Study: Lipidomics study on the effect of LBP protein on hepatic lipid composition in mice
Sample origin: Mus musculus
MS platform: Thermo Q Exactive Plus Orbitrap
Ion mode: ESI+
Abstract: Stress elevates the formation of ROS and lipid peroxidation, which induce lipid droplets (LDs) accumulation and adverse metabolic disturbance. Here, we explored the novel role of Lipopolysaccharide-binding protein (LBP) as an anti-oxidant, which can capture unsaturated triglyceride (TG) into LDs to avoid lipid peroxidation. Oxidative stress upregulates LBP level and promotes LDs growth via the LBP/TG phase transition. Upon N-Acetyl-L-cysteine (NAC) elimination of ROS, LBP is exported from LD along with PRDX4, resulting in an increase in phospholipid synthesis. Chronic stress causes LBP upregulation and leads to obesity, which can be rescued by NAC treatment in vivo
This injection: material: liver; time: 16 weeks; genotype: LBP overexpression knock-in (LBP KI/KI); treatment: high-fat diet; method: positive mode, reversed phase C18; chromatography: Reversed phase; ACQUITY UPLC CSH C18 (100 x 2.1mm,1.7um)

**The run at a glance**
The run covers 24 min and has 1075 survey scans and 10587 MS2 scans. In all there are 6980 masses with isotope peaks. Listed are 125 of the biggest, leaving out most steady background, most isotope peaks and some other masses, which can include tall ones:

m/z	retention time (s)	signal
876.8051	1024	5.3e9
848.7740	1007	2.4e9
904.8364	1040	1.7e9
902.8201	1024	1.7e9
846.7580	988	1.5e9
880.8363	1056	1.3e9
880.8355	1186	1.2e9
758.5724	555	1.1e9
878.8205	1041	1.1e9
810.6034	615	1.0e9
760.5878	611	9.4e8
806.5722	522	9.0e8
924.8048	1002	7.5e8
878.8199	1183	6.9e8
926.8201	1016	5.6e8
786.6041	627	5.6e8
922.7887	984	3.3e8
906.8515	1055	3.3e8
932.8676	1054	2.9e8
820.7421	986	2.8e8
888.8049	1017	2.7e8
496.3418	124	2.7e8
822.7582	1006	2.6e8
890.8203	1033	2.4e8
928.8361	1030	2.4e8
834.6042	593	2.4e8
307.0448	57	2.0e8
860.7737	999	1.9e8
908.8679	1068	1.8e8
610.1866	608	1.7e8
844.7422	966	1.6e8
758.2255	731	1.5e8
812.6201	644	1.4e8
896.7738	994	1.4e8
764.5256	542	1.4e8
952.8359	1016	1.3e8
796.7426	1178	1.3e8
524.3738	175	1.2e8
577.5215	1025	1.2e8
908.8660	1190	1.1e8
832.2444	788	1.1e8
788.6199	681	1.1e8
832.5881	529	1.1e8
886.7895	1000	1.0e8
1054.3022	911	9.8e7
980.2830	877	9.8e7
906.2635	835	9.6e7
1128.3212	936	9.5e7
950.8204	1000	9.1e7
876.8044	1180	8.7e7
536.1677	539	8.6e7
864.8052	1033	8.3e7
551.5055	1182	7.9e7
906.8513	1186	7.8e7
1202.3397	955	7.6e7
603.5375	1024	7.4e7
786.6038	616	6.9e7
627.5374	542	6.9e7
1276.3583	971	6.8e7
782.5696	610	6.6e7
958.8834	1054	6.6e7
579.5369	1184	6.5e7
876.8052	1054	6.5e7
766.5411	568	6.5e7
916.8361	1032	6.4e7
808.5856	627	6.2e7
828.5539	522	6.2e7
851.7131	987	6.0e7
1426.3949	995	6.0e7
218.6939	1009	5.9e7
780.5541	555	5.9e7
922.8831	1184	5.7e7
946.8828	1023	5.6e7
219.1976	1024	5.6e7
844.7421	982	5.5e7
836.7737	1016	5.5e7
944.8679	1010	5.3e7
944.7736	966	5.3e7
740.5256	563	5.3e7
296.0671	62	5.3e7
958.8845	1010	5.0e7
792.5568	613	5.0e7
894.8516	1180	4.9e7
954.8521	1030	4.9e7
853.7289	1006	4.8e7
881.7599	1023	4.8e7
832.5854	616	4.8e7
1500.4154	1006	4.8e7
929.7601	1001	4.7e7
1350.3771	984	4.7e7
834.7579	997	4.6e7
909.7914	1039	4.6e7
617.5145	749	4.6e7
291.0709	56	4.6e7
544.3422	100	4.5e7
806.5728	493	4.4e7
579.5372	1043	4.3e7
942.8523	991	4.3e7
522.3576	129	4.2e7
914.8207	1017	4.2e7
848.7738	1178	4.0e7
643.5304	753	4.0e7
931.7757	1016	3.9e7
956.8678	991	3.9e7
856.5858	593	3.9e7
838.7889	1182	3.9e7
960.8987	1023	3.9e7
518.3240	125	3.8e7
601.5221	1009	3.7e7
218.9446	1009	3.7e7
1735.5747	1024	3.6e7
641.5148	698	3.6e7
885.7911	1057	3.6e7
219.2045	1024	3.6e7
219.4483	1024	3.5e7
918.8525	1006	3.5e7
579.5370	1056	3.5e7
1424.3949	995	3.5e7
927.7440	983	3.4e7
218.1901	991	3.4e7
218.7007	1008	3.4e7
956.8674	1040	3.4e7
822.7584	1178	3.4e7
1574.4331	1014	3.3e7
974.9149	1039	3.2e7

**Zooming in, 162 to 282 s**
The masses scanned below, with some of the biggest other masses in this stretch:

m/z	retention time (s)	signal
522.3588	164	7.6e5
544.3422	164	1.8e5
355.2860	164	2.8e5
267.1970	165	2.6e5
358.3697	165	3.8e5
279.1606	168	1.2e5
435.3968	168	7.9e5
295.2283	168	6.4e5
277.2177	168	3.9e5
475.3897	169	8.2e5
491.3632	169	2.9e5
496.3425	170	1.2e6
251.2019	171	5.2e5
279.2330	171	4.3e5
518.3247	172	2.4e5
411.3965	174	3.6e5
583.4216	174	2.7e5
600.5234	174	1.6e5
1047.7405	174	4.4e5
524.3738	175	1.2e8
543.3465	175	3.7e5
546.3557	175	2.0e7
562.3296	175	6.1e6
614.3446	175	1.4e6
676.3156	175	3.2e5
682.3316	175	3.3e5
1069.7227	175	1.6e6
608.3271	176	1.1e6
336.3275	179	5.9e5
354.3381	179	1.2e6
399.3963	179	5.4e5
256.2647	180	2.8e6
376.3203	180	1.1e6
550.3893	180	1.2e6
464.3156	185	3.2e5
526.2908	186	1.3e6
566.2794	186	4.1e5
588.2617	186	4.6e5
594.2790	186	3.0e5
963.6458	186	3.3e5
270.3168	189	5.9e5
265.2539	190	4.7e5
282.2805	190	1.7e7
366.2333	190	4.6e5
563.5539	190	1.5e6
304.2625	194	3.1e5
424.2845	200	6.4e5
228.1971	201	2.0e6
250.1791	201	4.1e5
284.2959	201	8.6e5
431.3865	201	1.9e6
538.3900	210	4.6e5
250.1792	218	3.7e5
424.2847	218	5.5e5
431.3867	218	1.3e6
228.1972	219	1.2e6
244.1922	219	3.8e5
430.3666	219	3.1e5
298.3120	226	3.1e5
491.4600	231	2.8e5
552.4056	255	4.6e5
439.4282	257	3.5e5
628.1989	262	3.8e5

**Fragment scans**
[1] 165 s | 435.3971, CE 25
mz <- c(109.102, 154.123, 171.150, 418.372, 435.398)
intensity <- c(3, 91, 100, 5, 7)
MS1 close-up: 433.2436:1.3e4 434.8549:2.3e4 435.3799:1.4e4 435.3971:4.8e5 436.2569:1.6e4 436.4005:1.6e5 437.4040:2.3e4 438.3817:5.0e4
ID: The ion is C27H51N2O2+. (p = 1.00)

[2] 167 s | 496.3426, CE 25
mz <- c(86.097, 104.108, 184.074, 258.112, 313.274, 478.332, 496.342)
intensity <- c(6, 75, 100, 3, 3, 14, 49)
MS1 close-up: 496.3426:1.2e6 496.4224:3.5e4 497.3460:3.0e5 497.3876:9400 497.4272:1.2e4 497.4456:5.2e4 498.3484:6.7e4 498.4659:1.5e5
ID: LPC 16:0, C24H50NO7P, [M+H]+; lysophosphatidylcholine by its class-specific fragments. Branching and the place of the chain on the backbone are not determined.

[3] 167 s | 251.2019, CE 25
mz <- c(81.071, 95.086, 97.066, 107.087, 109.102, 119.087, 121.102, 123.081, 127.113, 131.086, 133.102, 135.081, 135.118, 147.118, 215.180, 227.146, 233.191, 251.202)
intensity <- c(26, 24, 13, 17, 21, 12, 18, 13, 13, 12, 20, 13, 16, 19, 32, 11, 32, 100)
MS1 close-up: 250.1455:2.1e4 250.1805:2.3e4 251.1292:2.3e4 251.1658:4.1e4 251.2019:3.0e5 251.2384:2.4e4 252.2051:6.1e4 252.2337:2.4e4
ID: The ion is C16H27O2+. (p = 1.00)

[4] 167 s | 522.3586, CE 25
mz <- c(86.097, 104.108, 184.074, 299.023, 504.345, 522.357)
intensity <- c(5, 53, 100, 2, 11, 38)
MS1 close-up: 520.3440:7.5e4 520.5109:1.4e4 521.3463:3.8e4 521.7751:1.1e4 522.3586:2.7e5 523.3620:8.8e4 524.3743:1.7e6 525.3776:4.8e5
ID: lysophosphatidylcholine; LPC 18:1; C26H52NO7P; [M+H]+.

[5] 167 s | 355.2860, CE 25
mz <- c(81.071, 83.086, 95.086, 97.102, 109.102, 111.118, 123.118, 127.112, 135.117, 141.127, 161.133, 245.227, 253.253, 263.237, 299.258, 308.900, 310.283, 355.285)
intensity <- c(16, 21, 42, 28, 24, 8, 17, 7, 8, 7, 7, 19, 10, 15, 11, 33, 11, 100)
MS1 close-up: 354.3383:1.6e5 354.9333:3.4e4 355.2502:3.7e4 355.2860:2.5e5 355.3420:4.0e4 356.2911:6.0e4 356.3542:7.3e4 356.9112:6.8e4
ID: The ion is C21H39O4+. May be an in-source fragment. (p = 0.99)

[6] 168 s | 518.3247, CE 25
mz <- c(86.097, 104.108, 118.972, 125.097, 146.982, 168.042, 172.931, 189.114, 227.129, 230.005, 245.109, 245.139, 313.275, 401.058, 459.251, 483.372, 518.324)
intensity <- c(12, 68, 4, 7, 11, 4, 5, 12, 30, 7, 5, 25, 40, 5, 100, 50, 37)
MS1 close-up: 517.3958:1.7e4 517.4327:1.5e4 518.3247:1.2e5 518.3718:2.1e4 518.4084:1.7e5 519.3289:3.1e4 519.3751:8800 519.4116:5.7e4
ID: Lipid LPC 16:0 (C24H50NO7P, [M+Na]+); chains and positions are not fixed. (p = 0.91)

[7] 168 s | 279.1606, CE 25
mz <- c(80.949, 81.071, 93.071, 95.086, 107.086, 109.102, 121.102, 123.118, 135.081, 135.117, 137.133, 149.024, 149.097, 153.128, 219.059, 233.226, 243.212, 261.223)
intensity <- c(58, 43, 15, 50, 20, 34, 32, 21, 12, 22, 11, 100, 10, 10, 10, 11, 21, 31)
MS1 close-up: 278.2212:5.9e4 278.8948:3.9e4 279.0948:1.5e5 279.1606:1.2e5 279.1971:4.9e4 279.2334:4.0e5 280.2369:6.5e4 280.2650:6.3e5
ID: Ion C16H23O4+, likely [M+H]+ of C16H22O4; structure open. (p = 1.00).
Possible structures for C16H22O4 [M+H]+ (probability):
0.15 Dibutyl phthalate, CCCCOC(=O)c1ccccc1C(=O)OCCCC
0.03 Octyl hydrogen phthalate, CCCCCCCCOC(=O)c1ccccc1C(=O)O
0.03 bis(prop-2-ynyl) decanedioate, C#CCOC(=O)CCCCCCCCC(=O)OCC#C
0.79 something else

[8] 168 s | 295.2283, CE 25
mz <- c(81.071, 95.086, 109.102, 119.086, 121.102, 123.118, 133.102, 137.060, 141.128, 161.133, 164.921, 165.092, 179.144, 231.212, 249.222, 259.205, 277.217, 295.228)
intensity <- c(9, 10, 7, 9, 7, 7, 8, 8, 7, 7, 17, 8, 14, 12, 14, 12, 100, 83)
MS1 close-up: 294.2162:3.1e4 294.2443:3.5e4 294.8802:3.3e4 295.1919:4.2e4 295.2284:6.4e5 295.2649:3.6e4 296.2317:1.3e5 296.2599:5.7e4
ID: The ion is C18H31O3+. (p = 0.99)

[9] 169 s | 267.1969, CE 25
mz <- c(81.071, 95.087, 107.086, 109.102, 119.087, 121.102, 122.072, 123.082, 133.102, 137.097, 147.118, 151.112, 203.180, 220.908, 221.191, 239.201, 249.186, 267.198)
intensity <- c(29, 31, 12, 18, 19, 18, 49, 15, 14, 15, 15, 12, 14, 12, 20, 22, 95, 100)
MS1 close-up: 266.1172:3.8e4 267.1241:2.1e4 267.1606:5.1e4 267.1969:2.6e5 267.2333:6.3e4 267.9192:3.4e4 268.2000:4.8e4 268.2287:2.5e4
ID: The ion is C16H27O3+. (p = 1.00)

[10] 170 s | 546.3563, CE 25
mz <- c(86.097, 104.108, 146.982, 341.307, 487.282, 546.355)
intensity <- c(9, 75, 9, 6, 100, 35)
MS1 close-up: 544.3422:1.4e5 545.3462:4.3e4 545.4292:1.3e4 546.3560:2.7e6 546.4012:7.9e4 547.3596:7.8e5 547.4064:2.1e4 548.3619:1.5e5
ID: LPC 18:0, C26H54NO7P, [M+Na]+ (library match). Class: lysophosphatidylcholine.

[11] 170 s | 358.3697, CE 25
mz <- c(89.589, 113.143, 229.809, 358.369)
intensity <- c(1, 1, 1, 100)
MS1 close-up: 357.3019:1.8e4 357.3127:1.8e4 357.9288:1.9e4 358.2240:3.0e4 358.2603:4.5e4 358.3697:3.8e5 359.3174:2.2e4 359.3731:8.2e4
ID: The ion is C22H48NO2+. A better scan would help confirm this.

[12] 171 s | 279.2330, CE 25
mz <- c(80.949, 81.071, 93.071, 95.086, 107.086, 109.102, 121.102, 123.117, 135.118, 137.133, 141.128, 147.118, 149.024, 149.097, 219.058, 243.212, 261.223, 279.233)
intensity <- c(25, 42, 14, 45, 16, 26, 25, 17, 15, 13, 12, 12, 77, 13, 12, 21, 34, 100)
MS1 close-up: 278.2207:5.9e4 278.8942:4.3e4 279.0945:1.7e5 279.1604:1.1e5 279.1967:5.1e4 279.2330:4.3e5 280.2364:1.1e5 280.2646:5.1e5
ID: Precursor loses H2O to 261.223, 2 H2O to 243.212. The ion is C18H31O2+. (p = 1.00) Likely class: Fatty Acyls.

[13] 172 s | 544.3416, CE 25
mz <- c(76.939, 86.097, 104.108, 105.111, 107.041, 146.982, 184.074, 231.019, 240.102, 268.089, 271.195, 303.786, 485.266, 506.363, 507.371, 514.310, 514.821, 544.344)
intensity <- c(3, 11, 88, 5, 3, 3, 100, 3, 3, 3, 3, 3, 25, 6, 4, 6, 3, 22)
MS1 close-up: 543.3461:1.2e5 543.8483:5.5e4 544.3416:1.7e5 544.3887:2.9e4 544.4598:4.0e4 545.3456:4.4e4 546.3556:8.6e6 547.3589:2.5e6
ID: Likely the lipid LPC 20:4 (C28H50NO7P, [M+H]+). (p = 0.89)

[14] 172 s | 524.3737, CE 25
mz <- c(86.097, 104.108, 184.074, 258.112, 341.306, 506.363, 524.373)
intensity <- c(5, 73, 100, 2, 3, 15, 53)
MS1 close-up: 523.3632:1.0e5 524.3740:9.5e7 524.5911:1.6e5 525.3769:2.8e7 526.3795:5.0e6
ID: Elutes with scan 10, and the two masses fit one molecule, C26H54NO7P, as [M+Na]+ there and [M+H]+ here. Lipid: LPC 18:0 (C26H54NO7P, [M+H]+). The spectrum gives chain length, not branching or attachment site.

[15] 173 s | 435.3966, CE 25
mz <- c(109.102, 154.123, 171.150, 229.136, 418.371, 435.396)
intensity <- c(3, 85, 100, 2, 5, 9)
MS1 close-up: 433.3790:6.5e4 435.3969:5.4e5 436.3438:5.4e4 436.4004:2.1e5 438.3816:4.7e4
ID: The ion is C27H51N2O2+. (p = 1.00)

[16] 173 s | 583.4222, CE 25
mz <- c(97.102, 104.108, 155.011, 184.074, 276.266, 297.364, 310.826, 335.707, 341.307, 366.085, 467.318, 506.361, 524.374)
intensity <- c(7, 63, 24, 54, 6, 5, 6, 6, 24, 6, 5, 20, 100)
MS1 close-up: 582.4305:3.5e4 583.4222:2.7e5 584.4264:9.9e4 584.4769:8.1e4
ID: Fragments with one fitting formula: 104.108 C5H14NO+, 97.102 C7H13+. Commonly read as 104.108 (choline), though other structures fit. Formula: undetermined. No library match.

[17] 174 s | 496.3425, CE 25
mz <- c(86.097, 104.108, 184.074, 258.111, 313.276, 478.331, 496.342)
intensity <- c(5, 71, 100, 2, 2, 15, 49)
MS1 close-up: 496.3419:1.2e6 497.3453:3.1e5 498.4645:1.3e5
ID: Fragments are those of a lysophosphatidylcholine. Mass fits LPC 16:0, C24H50NO7P, as [M+H]+.

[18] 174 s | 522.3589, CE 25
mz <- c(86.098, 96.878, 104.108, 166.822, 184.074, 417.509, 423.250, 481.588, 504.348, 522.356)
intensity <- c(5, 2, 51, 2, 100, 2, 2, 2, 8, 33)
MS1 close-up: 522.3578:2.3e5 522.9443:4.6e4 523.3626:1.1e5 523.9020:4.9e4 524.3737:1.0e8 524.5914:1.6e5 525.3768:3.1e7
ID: lysophosphatidylcholine; LPC 18:1; C26H52NO7P; [M+H]+.

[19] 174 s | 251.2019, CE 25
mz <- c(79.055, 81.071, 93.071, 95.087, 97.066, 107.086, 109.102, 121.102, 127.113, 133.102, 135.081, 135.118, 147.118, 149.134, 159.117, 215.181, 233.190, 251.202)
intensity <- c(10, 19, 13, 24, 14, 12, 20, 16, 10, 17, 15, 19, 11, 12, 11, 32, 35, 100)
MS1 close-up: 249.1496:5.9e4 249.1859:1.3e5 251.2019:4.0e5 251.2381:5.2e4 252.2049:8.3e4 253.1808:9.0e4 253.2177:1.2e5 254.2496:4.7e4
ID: Precursor loses 2 H2O to 215.181. The ion is C16H27O2+. (p = 1.00)

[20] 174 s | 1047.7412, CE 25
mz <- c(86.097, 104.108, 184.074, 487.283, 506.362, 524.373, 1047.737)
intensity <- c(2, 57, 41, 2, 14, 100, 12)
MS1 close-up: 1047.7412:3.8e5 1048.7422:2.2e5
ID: Comes out with scan 10, and together they fit one molecule, C26H54NO7P, as [M+Na]+ there and [2M+H]+ here. The ion is then C52H109N2O14P2+.

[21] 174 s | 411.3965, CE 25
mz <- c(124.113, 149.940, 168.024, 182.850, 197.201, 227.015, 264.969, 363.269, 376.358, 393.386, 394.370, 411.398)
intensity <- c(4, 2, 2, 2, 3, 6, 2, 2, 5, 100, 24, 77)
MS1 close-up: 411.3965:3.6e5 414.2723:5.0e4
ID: The ion is C25H51N2O2+. (p = 0.99)

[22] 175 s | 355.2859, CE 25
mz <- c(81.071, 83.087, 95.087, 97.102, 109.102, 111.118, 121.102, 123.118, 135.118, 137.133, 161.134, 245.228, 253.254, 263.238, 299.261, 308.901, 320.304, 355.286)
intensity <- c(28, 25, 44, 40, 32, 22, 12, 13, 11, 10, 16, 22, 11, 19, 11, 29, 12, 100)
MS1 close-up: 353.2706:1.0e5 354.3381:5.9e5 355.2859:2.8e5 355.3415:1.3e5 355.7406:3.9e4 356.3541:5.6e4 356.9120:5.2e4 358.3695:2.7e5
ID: The ion is C21H39O4+. (p = 0.99)

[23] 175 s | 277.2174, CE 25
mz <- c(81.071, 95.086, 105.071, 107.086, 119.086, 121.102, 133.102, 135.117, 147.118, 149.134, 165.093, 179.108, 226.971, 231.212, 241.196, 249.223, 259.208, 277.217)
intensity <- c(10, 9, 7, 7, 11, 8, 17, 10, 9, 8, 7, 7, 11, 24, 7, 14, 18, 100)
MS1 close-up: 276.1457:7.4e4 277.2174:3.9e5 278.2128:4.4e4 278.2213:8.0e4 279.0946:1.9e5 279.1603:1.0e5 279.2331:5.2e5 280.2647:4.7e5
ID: The ion is C18H29O2+. (p = 1.00)

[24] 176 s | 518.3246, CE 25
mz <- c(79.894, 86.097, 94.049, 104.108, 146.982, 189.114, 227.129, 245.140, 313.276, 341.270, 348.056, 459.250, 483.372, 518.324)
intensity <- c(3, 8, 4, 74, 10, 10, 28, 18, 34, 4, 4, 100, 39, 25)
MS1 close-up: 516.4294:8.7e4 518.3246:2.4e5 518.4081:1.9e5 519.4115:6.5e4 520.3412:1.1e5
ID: Lipid LPC 16:0 (C24H50NO7P, [M+Na]+); chains and positions are not fixed. (p = 0.91)

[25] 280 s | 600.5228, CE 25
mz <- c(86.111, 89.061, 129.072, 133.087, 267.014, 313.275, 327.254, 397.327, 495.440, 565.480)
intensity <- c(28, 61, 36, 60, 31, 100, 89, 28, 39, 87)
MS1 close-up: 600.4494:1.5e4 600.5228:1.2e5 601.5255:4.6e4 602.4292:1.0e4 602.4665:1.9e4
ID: Tentative composition C35H70NO6+. The call may need more than this one scan.

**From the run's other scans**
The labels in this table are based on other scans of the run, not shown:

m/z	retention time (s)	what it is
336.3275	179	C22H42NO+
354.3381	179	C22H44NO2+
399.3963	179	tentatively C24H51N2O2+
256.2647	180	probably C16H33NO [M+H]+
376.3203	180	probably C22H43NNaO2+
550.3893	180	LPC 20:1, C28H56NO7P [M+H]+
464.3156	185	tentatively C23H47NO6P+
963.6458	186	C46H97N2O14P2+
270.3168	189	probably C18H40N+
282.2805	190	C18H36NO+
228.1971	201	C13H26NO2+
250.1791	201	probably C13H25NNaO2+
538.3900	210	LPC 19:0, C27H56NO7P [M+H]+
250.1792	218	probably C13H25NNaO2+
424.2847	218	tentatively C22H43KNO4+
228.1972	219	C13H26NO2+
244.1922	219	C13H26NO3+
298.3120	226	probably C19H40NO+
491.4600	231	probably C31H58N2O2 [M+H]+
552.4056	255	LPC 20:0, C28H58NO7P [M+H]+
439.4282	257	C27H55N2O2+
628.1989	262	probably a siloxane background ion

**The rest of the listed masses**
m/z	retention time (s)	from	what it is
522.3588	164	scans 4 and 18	LPC 18:1, C26H52NO7P [M+H]+
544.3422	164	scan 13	likely LPC 20:4, C28H50NO7P [M+H]+
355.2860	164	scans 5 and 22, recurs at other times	C21H39O4+ (perhaps background, or a peak's tail)
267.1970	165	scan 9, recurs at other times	C16H27O3+ (perhaps background, or a peak's tail)
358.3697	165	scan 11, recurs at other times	probably C22H48NO2+ (perhaps background, or a peak's tail)
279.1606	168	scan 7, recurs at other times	probably C16H22O4 [M+H]+ (perhaps background, or a peak's tail)
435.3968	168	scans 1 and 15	C27H51N2O2+
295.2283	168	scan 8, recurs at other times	C18H31O3+ (perhaps background, or a peak's tail)
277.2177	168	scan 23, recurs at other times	C18H29O2+ (perhaps background, or a peak's tail)
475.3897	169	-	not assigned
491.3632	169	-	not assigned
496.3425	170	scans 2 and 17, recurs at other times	LPC 16:0, C24H50NO7P [M+H]+ (perhaps background, or a peak's tail)
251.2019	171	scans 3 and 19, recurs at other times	C16H27O2+ (perhaps background, or a peak's tail)
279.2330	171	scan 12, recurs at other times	C18H31O2+ (perhaps background, or a peak's tail)
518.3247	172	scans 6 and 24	LPC 16:0, C24H50NO7P [M+Na]+
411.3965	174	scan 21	C25H51N2O2+
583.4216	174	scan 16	not assigned
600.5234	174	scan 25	tentatively C35H70NO6+
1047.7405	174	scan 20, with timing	probably [2M+H]+ of the molecule that gives 524.3738 (LPC 18:0)
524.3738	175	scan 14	LPC 18:0, C26H54NO7P [M+H]+
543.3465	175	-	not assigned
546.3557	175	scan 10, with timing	probably [M+Na]+ of the molecule that gives 524.3738 (LPC 18:0)
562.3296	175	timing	probably [M+K]+ of the molecule that gives 524.3738 (LPC 18:0)
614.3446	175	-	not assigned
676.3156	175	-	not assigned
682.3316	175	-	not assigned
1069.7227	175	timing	probably [2M+Na]+ of the molecule that gives 524.3738 (LPC 18:0)
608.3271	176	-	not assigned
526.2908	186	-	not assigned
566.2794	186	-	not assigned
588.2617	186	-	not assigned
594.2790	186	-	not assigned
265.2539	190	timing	probably [M+H-NH3]+ of the molecule that gives 282.2805 (C18H35NO)
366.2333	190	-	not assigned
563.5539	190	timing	probably [2M+H]+ of the molecule that gives 282.2805 (C18H35NO)
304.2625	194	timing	probably [M+Na]+ of the molecule that gives 282.2805 (C18H35NO)
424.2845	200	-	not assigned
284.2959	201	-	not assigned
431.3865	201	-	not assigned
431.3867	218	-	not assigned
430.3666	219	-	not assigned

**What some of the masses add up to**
- At 175 s, 5 masses probably come from one molecule, LPC 18:0 (C26H54NO7P): 524.3738 [M+H]+, 546.3557 [M+Na]+, 562.3296 [M+K]+, 1047.7405 [2M+H]+ and 1069.7227 [2M+Na]+.
- At 190 s, 4 masses probably come from one molecule, C18H35NO: 282.2805 [M+H]+, 304.2625 [M+Na]+, 563.5539 [2M+H]+ and 265.2539 [M+H-NH3]+.